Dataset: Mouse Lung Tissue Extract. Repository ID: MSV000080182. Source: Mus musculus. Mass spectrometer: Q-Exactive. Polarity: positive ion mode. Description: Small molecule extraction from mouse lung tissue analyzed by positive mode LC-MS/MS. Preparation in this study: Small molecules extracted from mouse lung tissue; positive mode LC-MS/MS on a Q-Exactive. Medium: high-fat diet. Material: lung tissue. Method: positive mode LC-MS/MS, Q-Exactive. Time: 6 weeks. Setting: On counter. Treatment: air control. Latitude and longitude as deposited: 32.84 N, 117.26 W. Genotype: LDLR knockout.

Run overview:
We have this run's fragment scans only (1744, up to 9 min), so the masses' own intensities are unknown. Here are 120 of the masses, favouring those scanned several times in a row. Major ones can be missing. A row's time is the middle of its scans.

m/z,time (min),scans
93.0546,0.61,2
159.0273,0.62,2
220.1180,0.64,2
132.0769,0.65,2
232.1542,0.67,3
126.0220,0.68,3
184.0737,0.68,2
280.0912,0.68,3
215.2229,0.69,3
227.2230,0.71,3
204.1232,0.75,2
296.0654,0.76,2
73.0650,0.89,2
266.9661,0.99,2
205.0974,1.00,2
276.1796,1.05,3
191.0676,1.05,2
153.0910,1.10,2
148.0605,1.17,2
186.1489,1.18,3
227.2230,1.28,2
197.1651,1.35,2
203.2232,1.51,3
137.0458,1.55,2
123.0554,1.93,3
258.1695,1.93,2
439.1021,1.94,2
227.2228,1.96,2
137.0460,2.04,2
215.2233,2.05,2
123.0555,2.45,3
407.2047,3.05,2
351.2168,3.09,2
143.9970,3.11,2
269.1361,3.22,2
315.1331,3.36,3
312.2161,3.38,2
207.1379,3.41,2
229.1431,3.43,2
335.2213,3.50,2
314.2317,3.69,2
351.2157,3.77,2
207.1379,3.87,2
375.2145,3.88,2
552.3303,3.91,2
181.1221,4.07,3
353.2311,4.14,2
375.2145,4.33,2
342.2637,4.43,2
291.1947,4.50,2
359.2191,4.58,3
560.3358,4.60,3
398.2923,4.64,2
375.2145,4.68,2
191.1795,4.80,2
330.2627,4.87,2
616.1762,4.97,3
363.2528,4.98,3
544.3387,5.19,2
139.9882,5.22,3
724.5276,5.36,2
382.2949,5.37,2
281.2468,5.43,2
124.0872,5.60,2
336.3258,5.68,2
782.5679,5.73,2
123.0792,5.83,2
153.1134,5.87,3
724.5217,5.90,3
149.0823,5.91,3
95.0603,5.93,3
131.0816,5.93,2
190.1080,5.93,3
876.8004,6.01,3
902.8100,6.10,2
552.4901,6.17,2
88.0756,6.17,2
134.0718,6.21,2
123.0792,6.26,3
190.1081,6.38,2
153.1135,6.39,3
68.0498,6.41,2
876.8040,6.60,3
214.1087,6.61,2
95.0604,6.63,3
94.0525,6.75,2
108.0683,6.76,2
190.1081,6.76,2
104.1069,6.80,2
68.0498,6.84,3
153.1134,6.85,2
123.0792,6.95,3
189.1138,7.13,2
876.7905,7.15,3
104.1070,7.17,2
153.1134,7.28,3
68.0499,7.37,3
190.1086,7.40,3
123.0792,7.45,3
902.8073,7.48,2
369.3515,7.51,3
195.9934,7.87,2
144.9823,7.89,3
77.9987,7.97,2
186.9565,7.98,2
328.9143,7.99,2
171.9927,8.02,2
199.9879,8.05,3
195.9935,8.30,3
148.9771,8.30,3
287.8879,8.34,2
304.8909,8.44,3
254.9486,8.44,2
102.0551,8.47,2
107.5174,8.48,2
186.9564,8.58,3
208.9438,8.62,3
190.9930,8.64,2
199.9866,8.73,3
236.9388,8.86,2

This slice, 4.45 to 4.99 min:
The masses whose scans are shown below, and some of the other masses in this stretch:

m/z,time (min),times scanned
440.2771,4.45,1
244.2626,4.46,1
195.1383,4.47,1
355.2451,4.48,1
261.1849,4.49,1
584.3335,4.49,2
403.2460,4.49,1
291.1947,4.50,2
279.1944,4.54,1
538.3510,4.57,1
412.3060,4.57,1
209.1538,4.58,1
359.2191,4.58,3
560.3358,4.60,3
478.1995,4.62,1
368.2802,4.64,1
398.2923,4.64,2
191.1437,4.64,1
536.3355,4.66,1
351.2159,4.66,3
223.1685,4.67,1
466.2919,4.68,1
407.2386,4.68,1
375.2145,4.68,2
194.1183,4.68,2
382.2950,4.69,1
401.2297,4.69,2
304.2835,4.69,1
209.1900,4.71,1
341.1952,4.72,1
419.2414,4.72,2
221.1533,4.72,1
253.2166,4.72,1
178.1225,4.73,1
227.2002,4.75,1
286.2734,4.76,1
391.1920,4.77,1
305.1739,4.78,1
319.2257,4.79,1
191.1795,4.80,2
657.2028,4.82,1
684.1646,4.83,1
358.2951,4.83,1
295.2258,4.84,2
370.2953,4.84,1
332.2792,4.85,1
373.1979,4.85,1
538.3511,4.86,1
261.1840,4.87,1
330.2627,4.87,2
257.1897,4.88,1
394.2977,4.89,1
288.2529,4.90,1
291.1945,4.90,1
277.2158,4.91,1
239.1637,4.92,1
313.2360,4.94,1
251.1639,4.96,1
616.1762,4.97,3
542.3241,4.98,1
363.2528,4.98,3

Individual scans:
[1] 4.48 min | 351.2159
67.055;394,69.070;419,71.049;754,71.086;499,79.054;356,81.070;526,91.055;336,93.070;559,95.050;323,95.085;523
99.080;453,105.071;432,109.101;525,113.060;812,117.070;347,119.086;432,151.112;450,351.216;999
The ion is C20H31O5+.
Annotated peaks:
- 67.055 C5H7+
- 69.070 C5H9+
- 71.049 C4H7O+
- 71.086 C5H11+
- 79.054 C6H7+
- 81.070 C6H9+
- 91.055 C7H7+
- 93.070 C7H9+
- 95.050 C6H7O+
- 95.085 C7H11+
- 99.080 C6H11O+
- 105.071 C8H9+
- 109.101 C8H13+
- 113.060 C6H9O2+
- 117.070 C9H9+
- 119.086 C9H11+
- 151.112 C10H15O+
- 351.216 C20H31O5+ precursor

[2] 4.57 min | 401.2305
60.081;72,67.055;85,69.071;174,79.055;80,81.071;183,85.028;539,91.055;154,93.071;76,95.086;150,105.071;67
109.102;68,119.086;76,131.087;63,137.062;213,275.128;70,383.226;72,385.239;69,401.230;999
Fragments with one fitting formula: 119.086 C9H11+, 109.102 C8H13+, 105.071 C8H9+, 95.086 C7H11+, 93.071 C7H9+, 91.055 C7H7+, 85.028 C4H5O2+, 81.071 C6H9+, 79.055 C6H7+, 69.071 C5H9+, 67.055 C5H7+, 60.081 C3H10N+. No formula scored well. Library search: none.

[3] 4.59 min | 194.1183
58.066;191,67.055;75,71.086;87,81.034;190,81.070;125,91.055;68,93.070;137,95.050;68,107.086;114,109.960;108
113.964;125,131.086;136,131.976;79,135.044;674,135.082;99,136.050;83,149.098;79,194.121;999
Precursor loses C3H9N to 135.044. Fragments with one fitting formula: 131.086 C10H11+, 107.086 C8H11+, 95.050 C6H7O+, 93.070 C7H9+, 91.055 C7H7+, 81.070 C6H9+, 71.086 C5H11+, 67.055 C5H7+, 58.066 C3H8N+. Candidate ion formulas, none certain: C11H16NO2+ 0.35. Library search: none.

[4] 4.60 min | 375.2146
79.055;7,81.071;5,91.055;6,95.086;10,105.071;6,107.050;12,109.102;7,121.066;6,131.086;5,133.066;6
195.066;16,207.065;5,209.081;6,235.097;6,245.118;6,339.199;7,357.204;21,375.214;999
Ion formula probably C22H31O5+.
Annotated peaks:
- 79.055 C6H7+
- 81.071 C6H9+
- 91.055 C7H7+
- 95.086 C7H11+
- 105.071 C8H9+
- 107.050 C7H7O+
- 109.102 C8H13+
- 131.086 C10H11+
- 195.066 C10H11O4+
- 207.065 C11H11O4+
- 209.081 C11H13O4+
- 235.097 C13H15O4+
- 245.118 C15H17O3+
- 357.204 C22H29O4+ (H2O lost)
- 375.214 C22H31O5+ precursor

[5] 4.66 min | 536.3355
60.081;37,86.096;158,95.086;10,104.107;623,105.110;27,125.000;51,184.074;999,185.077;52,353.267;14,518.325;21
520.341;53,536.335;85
A weak lead: LPC 18:2;O, C26H50NO8P, [M+H]+.
Annotated peaks:
- 86.096 C5H12N+
- 104.107 C5H14NO+
- 125.000 C2H6O4P+
- 184.074 C5H15NO4P+
- 536.335 C26H51NO8P+ precursor

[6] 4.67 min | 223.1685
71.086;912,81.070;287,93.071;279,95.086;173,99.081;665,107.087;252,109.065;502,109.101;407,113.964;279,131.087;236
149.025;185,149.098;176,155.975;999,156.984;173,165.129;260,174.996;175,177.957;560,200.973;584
The ion is C14H23O2+. Some main peaks are unassigned, so the spectrum may be mixed.

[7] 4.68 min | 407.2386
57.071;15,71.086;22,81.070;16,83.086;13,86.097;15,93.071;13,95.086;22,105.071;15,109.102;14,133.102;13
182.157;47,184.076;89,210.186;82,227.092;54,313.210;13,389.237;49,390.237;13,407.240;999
Fragments with one fitting formula: 133.102 C10H13+, 109.102 C8H13+, 105.071 C8H9+, 95.086 C7H11+, 93.071 C7H9+, 86.097 C5H12N+, 83.086 C6H11+, 81.070 C6H9+, 71.086 C5H11+, 57.071 C4H9+. Candidate ion formulas, none certain: C18H35N2O8+ 0.10. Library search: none.

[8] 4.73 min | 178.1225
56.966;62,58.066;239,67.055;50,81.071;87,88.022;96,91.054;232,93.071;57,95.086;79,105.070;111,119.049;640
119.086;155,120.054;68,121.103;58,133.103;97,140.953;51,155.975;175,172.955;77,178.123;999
The ion is C11H16NO+.
Annotated peaks:
- 58.066 C3H8N+
- 67.055 C5H7+
- 81.071 C6H9+ (C5H7NO lost)
- 91.054 C7H7+ (C4H9NO lost)
- 93.071 C7H9+ (C4H7NO lost)
- 95.086 C7H11+ (C4H5NO lost)
- 105.070 C8H9+ (C3H7NO lost)
- 119.049 C8H7O+ (C3H9N lost)
- 119.086 C9H11+ (C2H5NO lost)
- 178.123 C11H16NO+ precursor

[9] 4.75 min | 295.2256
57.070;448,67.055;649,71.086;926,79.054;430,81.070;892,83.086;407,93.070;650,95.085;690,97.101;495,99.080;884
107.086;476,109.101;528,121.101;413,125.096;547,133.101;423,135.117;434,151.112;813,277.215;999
A weak lead: FA 18:3;O, C18H30O3, [M+H]+.
Annotated peaks:
- 57.070 C4H9+
- 67.055 C5H7+
- 71.086 C5H11+
- 79.054 C6H7+
- 81.070 C6H9+
- 83.086 C6H11+
- 93.070 C7H9+
- 95.085 C7H11+
- 97.101 C7H13+
- 99.080 C6H11O+
- 107.086 C8H11+
- 109.101 C8H13+
- 121.101 C9H13+
- 125.096 C8H13O+
- 133.101 C10H13+
- 135.117 C10H15+
- 151.112 C10H15O+
- 277.215 C18H29O2+ (H2O lost)

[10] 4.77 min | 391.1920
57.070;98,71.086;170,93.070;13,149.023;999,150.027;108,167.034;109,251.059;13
Fragments with one fitting formula: 71.086 C5H11+, 57.070 C4H9+. No formula scored well. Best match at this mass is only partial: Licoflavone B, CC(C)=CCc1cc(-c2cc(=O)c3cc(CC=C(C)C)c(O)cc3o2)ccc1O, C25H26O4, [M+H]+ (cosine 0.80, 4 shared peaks).

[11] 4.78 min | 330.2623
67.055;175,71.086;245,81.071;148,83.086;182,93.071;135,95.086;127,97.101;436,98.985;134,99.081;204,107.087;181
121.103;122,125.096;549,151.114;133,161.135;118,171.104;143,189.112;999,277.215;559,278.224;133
Ion C18H36NO4+, likely [M+NH4]+ of C18H32O4; structure open. This scan alone may not settle the call.
Annotated peaks:
- 67.055 C5H7+
- 71.086 C5H11+
- 81.071 C6H9+
- 83.086 C6H11+
- 93.071 C7H9+
- 95.086 C7H11+
- 97.101 C7H13+
- 99.081 C6H11O+
- 125.096 C8H13O+
- 189.112 C9H17O4+
- 277.215 C18H29O2+ (2 H2O + NH3 lost)
- 278.224 C18H30O2+•

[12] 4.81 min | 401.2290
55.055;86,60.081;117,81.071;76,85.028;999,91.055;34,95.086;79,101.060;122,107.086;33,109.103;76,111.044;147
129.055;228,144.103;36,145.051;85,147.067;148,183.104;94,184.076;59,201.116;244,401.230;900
Fragments with one fitting formula: 95.086 C7H11+, 85.028 C4H5O2+, 81.071 C6H9+, 60.081 C3H10N+, 55.055 C4H7+. Candidate ion formulas, none certain: C19H33N2O7+ 0.36. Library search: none.

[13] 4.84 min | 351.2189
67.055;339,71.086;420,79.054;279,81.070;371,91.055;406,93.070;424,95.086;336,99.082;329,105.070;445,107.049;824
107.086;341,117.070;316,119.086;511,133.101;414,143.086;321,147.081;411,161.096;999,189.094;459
The ion is C20H31O5+.
Annotated peaks:
- 67.055 C5H7+
- 71.086 C5H11+
- 79.054 C6H7+
- 81.070 C6H9+
- 91.055 C7H7+
- 93.070 C7H9+
- 95.086 C7H11+
- 99.082 C6H11O+
- 105.070 C8H9+
- 107.049 C7H7O+
- 107.086 C8H11+
- 117.070 C9H9+
- 119.086 C9H11+
- 133.101 C10H13+
- 143.086 C11H11+
- 147.081 C10H11O+
- 161.096 C11H13O+

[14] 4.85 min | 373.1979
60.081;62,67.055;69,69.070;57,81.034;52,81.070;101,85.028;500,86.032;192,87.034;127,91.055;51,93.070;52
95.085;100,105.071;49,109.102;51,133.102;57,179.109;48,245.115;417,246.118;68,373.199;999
Ion C20H30NaO5+, likely [M+Na]+ of C20H30O5; structure open.
Annotated peaks:
- 67.055 C5H7+
- 69.070 C5H9+
- 81.034 C5H5O+
- 81.070 C6H9+
- 85.028 C4H5O2+
- 91.055 C7H7+
- 93.070 C7H9+
- 95.085 C7H11+
- 109.102 C8H13+
- 133.102 C10H13+
- 245.115 C13H18NaO3+
- 373.199 C20H30NaO5+ precursor

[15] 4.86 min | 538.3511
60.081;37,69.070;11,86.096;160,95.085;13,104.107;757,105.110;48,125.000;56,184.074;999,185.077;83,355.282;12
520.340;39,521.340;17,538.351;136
Lipid LPC 18:1;O (C26H52NO8P, [M+H]+); chains and positions are not fixed.
Annotated peaks:
- 86.096 C5H12N+
- 104.107 C5H14NO+
- 125.000 C2H6O4P+
- 184.074 C5H15NO4P+
- 538.351 C26H53NO8P+ precursor

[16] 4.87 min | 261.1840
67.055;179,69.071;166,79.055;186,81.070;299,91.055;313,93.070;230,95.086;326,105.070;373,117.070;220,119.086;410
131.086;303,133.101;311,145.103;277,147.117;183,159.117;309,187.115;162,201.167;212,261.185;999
The ion is C17H25O2+.
Annotated peaks:
- 67.055 C5H7+
- 69.071 C5H9+
- 79.055 C6H7+
- 81.070 C6H9+
- 91.055 C7H7+
- 93.070 C7H9+
- 95.086 C7H11+
- 105.070 C8H9+
- 117.070 C9H9+
- 119.086 C9H11+
- 131.086 C10H11+
- 133.101 C10H13+
- 147.117 C11H15+
- 159.117 C12H15+
- 261.185 C17H25O2+ precursor

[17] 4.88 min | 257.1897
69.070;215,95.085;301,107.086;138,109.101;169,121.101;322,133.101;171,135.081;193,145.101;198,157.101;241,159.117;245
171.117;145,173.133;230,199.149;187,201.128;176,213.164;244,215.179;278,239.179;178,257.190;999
The ion is C18H25O+. Likely class: Prenol lipids.
Annotated peaks:
- 69.070 C5H9+
- 95.085 C7H11+
- 107.086 C8H11+
- 109.101 C8H13+
- 121.101 C9H13+
- 133.101 C10H13+
- 135.081 C9H11O+
- 145.101 C11H13+
- 157.101 C12H13+
- 159.117 C12H15+ (C6H10O lost)
- 171.117 C13H15+ (C5H10O lost)
- 173.133 C13H17+ (C5H8O lost)
- 199.149 C15H19+ (C3H6O lost)
- 201.128 C14H17O+ (C4H8 lost)
- 213.164 C16H21+ (C2H4O lost)
- 215.179 C16H23+ (C2H2O lost)
- 239.179 C18H23+ (H2O lost)
- 257.190 C18H25O+ precursor

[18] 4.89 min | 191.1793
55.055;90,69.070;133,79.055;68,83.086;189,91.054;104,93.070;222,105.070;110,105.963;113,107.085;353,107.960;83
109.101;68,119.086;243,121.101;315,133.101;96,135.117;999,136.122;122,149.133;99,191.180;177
The ion is C14H23+. Possibly formed in the source.
Annotated peaks:
- 55.055 C4H7+
- 69.070 C5H9+
- 79.055 C6H7+
- 83.086 C6H11+
- 91.054 C7H7+
- 93.070 C7H9+ (C7H14 lost)
- 105.070 C8H9+ (C6H14 lost)
- 107.085 C8H11+ (C6H12 lost)
- 109.101 C8H13+ (C6H10 lost)
- 119.086 C9H11+ (C5H12 lost)
- 121.101 C9H13+ (C5H10 lost)
- 133.101 C10H13+ (C4H10 lost)
- 135.117 C10H15+ (C4H8 lost)
- 149.133 C11H17+ (C3H6 lost)
- 191.180 C14H23+ precursor

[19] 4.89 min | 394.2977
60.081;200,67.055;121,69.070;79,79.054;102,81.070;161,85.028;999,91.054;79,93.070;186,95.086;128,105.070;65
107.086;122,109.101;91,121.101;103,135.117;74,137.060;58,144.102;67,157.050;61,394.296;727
The ion is C23H40NO4+. Likely class: Fatty Acyls.
Annotated peaks:
- 60.081 C3H10N+
- 67.055 C5H7+
- 69.070 C5H9+
- 79.054 C6H7+
- 81.070 C6H9+
- 85.028 C4H5O2+
- 91.054 C7H7+
- 93.070 C7H9+
- 95.086 C7H11+
- 105.070 C8H9+
- 107.086 C8H11+
- 109.101 C8H13+
- 121.101 C9H13+
- 135.117 C10H15+
- 137.060 C8H9O2+
- 144.102 C7H14NO2+
- 157.050 C7H9O4+
- 394.296 C23H40NO4+ precursor

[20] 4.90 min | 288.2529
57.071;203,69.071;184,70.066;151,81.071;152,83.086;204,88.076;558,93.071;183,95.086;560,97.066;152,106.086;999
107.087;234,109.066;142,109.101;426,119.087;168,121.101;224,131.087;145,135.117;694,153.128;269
The ion is C16H34NO3+.
Annotated peaks:
- 57.071 C4H9+
- 69.071 C5H9+
- 70.066 C4H8N+
- 81.071 C6H9+
- 83.086 C6H11+
- 88.076 C4H10NO+
- 93.071 C7H9+
- 95.086 C7H11+
- 97.066 C6H9O+
- 106.086 C4H12NO2+
- 107.087 C8H11+
- 109.066 C7H9O+
- 109.101 C8H13+
- 121.101 C9H13+
- 135.117 C10H15+
- 153.128 C10H17O+
Chance of each structure for C16H33NO3 [M+H]+:
- Lauryl diethanolamide, CCCCCCCCCCCC(=O)N(CCO)CCO, p=12%
- N-(1,3-dihydroxy-2-methylpropan-2-yl)dodecanamide, CCCCCCCCCCCC(=O)NC(C)(CO)CO, p=3%
- none of these, p=85%

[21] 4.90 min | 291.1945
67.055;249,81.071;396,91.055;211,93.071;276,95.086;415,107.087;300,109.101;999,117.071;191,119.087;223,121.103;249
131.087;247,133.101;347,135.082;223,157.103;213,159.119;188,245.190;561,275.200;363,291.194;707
The ion is C18H27O3+.
Annotated peaks:
- 67.055 C5H7+
- 81.071 C6H9+
- 91.055 C7H7+
- 93.071 C7H9+
- 95.086 C7H11+
- 107.087 C8H11+
- 109.101 C8H13+
- 117.071 C9H9+
- 133.101 C10H13+
- 245.190 C17H25O+ (CH2O2 lost)
- 291.194 C18H27O3+ precursor

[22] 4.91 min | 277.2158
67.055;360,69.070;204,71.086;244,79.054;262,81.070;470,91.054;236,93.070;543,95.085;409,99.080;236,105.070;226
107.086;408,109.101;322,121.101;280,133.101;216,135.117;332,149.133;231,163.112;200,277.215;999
Appears at about the same time as scan 9, and the two masses fit one molecule, C18H30O3, as [M+H]+ there and [M+H-H2O]+ here. That would make the ion C18H29O2+.
Annotated peaks:
- 67.055 C5H7+
- 69.070 C5H9+
- 71.086 C5H11+
- 79.054 C6H7+
- 81.070 C6H9+
- 91.054 C7H7+
- 93.070 C7H9+
- 95.085 C7H11+
- 99.080 C6H11O+
- 105.070 C8H9+
- 107.086 C8H11+
- 109.101 C8H13+
- 121.101 C9H13+
- 133.101 C10H13+
- 135.117 C10H15+
- 149.133 C11H17+
- 163.112 C11H15O+
- 277.215 C18H29O2+ precursor

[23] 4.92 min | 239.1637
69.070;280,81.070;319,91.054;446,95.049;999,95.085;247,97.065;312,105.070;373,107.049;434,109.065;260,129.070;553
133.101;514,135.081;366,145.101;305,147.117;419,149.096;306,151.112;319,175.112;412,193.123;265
The ion is C14H23O3+. Likely class: Fatty Acyls.
Annotated peaks:
- 69.070 C5H9+
- 81.070 C6H9+
- 91.054 C7H7+
- 95.049 C6H7O+
- 95.085 C7H11+
- 97.065 C6H9O+
- 105.070 C8H9+
- 107.049 C7H7O+
- 109.065 C7H9O+
- 129.070 C10H9+
- 133.101 C10H13+
- 135.081 C9H11O+
- 145.101 C11H13+
- 147.117 C11H15+ (C3H8O3 lost)
- 149.096 C10H13O+ (C4H10O2 lost)
- 151.112 C10H15O+ (C4H8O2 lost)
- 175.112 C12H15O+
- 193.123 C12H17O2+ (C2H6O lost)

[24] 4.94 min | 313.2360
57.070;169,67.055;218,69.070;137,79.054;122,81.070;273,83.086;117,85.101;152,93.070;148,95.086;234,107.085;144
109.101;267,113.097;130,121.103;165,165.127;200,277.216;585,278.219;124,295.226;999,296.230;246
Elutes with scan 11, and together they fit one molecule, C18H32O4, as [M+NH4]+ there and [M+H]+ here. So this ion is probably C18H33O4+.
Annotated peaks:
- 57.070 C4H9+
- 67.055 C5H7+
- 69.070 C5H9+
- 79.054 C6H7+
- 81.070 C6H9+
- 83.086 C6H11+
- 85.101 C6H13+
- 93.070 C7H9+
- 95.086 C7H11+
- 107.085 C8H11+
- 109.101 C8H13+
- 165.127 C11H17O+
- 277.216 C18H29O2+ (2 H2O lost)
- 295.226 C18H31O3+ (H2O lost)

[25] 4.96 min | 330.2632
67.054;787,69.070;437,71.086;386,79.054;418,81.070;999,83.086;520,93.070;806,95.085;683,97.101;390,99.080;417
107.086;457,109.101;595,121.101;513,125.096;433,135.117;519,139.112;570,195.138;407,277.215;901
Ion C18H36NO4+, likely [M+NH4]+ of C18H32O4; structure open. This scan alone may not settle the call.
Annotated peaks:
- 67.054 C5H7+
- 69.070 C5H9+
- 71.086 C5H11+
- 79.054 C6H7+
- 81.070 C6H9+
- 83.086 C6H11+
- 93.070 C7H9+
- 95.085 C7H11+
- 97.101 C7H13+
- 99.080 C6H11O+
- 107.086 C8H11+
- 109.101 C8H13+
- 121.101 C9H13+
- 125.096 C8H13O+
- 135.117 C10H15+
- 139.112 C9H15O+
- 277.215 C18H29O2+ (2 H2O + NH3 lost)

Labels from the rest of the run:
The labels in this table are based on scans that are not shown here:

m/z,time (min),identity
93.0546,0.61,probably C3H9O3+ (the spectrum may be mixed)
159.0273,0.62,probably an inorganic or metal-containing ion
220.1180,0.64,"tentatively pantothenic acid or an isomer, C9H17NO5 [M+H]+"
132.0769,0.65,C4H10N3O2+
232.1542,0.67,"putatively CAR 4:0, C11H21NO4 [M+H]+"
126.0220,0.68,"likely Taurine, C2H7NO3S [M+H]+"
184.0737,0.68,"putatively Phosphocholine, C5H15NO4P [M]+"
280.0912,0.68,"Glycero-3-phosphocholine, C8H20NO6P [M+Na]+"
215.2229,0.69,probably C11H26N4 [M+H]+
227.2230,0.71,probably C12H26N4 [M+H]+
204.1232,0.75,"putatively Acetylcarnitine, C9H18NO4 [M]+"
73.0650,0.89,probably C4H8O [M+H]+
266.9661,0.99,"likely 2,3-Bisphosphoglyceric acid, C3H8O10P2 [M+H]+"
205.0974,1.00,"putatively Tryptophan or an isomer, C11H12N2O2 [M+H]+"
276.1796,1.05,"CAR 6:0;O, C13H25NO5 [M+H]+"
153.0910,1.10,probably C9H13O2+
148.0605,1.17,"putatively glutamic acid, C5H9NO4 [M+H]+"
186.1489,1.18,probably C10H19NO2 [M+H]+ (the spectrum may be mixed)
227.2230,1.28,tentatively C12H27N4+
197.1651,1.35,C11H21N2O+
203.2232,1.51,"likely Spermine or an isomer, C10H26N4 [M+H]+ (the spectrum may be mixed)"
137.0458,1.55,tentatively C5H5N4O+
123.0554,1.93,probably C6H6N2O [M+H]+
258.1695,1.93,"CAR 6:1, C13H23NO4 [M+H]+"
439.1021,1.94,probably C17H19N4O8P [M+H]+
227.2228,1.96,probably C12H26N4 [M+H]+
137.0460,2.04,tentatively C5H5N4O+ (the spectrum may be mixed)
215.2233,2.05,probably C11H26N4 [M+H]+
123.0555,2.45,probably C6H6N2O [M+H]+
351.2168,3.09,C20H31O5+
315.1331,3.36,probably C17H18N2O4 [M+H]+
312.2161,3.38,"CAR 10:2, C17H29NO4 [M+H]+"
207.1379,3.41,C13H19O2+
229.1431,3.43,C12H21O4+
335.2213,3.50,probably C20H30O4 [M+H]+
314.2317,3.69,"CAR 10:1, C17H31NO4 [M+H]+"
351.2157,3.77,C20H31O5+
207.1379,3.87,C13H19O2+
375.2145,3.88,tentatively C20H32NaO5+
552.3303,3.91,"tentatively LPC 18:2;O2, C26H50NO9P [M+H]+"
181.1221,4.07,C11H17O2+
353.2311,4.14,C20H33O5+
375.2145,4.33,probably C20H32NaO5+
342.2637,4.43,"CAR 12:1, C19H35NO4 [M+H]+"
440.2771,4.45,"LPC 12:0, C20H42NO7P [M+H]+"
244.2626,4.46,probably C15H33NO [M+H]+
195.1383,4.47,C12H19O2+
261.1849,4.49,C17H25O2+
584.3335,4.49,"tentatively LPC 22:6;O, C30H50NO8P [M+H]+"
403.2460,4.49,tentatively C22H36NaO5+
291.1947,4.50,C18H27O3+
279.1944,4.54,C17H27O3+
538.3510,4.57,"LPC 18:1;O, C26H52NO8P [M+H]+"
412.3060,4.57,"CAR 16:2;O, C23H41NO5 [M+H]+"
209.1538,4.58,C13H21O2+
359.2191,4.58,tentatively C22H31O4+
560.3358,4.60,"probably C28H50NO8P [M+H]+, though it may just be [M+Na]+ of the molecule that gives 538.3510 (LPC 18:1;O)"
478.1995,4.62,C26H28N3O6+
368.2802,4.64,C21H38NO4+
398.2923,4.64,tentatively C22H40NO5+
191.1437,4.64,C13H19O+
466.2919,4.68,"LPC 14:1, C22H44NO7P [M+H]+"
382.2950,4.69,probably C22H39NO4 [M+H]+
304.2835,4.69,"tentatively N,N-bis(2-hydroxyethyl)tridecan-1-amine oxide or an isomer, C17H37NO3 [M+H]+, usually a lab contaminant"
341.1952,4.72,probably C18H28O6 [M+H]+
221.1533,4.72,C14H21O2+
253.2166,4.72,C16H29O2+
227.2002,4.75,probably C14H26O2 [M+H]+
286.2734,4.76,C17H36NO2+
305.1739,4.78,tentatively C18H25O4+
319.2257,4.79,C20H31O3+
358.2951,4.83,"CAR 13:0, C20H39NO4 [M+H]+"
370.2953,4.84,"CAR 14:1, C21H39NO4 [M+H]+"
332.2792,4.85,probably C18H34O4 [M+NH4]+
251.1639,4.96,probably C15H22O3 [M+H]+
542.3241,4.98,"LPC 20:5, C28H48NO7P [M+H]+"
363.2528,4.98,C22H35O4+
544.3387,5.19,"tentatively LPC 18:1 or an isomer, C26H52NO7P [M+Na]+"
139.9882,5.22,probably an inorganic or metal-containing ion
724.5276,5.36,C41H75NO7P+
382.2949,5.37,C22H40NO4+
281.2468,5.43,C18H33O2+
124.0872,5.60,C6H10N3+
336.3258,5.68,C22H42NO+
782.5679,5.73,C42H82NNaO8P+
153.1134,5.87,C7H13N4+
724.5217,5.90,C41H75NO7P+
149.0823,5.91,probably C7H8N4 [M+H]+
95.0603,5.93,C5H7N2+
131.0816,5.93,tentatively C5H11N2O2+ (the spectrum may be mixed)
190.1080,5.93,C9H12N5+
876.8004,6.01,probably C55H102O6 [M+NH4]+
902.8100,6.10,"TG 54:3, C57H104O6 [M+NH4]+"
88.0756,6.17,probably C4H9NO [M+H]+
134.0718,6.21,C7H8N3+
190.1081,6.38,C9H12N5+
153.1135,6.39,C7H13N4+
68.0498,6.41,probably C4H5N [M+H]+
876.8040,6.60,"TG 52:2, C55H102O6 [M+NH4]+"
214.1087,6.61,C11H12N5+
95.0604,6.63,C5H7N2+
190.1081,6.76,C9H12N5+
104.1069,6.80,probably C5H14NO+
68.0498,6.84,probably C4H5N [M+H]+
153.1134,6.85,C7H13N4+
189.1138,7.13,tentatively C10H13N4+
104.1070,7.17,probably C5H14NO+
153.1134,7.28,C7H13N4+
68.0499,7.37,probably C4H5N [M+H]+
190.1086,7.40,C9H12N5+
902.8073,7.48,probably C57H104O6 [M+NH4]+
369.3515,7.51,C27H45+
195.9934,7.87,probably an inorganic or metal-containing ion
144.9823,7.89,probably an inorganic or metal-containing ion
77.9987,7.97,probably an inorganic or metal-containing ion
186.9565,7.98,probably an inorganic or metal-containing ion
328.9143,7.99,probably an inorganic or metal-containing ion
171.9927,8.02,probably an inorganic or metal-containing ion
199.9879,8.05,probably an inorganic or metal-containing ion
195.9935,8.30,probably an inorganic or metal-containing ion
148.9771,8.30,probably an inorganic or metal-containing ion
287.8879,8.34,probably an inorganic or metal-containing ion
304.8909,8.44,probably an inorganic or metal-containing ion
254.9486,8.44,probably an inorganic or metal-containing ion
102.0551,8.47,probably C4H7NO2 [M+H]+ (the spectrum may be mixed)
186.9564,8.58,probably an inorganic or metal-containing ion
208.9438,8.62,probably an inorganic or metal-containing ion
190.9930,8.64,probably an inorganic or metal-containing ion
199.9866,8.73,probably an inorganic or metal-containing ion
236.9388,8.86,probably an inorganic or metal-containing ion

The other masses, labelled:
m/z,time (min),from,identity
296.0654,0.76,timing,probably [M+K]+ of the molecule that gives 280.0912 (Glycero-3-phosphocholine)
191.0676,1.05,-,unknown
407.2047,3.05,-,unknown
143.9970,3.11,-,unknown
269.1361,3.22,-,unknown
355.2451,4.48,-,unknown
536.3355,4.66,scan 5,"tentatively LPC 18:2;O, C26H50NO8P [M+H]+"
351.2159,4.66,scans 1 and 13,C20H31O5+
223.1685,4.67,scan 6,probably C14H23O2+ (the spectrum may be mixed)
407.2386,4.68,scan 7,unknown
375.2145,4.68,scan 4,tentatively C22H31O5+
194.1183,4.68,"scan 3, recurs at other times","unknown (perhaps background, or a peak's tail)"
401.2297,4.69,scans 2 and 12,unknown
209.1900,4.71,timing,probably [M+H-H2O]+ of the molecule that gives 227.2002 (C14H26O2)
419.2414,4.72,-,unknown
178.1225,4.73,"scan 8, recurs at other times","C11H16NO+ (perhaps background, or a peak's tail)"
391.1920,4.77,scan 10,unknown
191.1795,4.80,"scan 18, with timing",probably [M+H-2H2O]+ of the molecule that gives 227.2002 (C14H26O2)
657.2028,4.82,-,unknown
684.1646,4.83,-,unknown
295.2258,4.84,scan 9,"tentatively FA 18:3;O, C18H30O3 [M+H]+"
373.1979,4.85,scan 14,probably C20H30O5 [M+Na]+
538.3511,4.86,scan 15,"LPC 18:1;O, C26H52NO8P [M+H]+"
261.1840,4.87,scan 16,C17H25O2+
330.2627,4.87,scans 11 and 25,probably C18H32O4 [M+NH4]+
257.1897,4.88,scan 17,C18H25O+
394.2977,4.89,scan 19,C23H40NO4+
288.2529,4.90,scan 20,C16H34NO3+
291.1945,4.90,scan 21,C18H27O3+
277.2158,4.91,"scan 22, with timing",probably [M+H-H2O]+ of the molecule that gives 295.2258 (tentatively FA 18:3;O)
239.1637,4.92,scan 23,C14H23O3+
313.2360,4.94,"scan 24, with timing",probably [M+H]+ of the molecule that gives 330.2627 (C18H32O4)
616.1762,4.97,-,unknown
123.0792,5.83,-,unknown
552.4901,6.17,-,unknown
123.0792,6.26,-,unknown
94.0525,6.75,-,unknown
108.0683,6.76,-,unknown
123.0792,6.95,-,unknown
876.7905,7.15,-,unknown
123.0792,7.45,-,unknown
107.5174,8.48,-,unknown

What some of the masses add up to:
- At 0.68 min, 2 masses probably come from one molecule, Glycero-3-phosphocholine (C8H20NO6P): 280.0912 [M+Na]+ and 296.0654 [M+K]+.
- At 4.75 min, 3 masses probably come from one molecule, C14H26O2: 227.2002 [M+H]+, 209.1900 [M+H-H2O]+ and 191.1795 [M+H-2H2O]+.
- At 4.84 min, 2 masses probably come from one molecule, tentatively FA 18:3;O (C18H30O3): 295.2258 [M+H]+ and 277.2158 [M+H-H2O]+.
- At 4.87 min, 2 masses probably come from one molecule, C18H32O4: 330.2627 [M+NH4]+ and 313.2360 [M+H]+.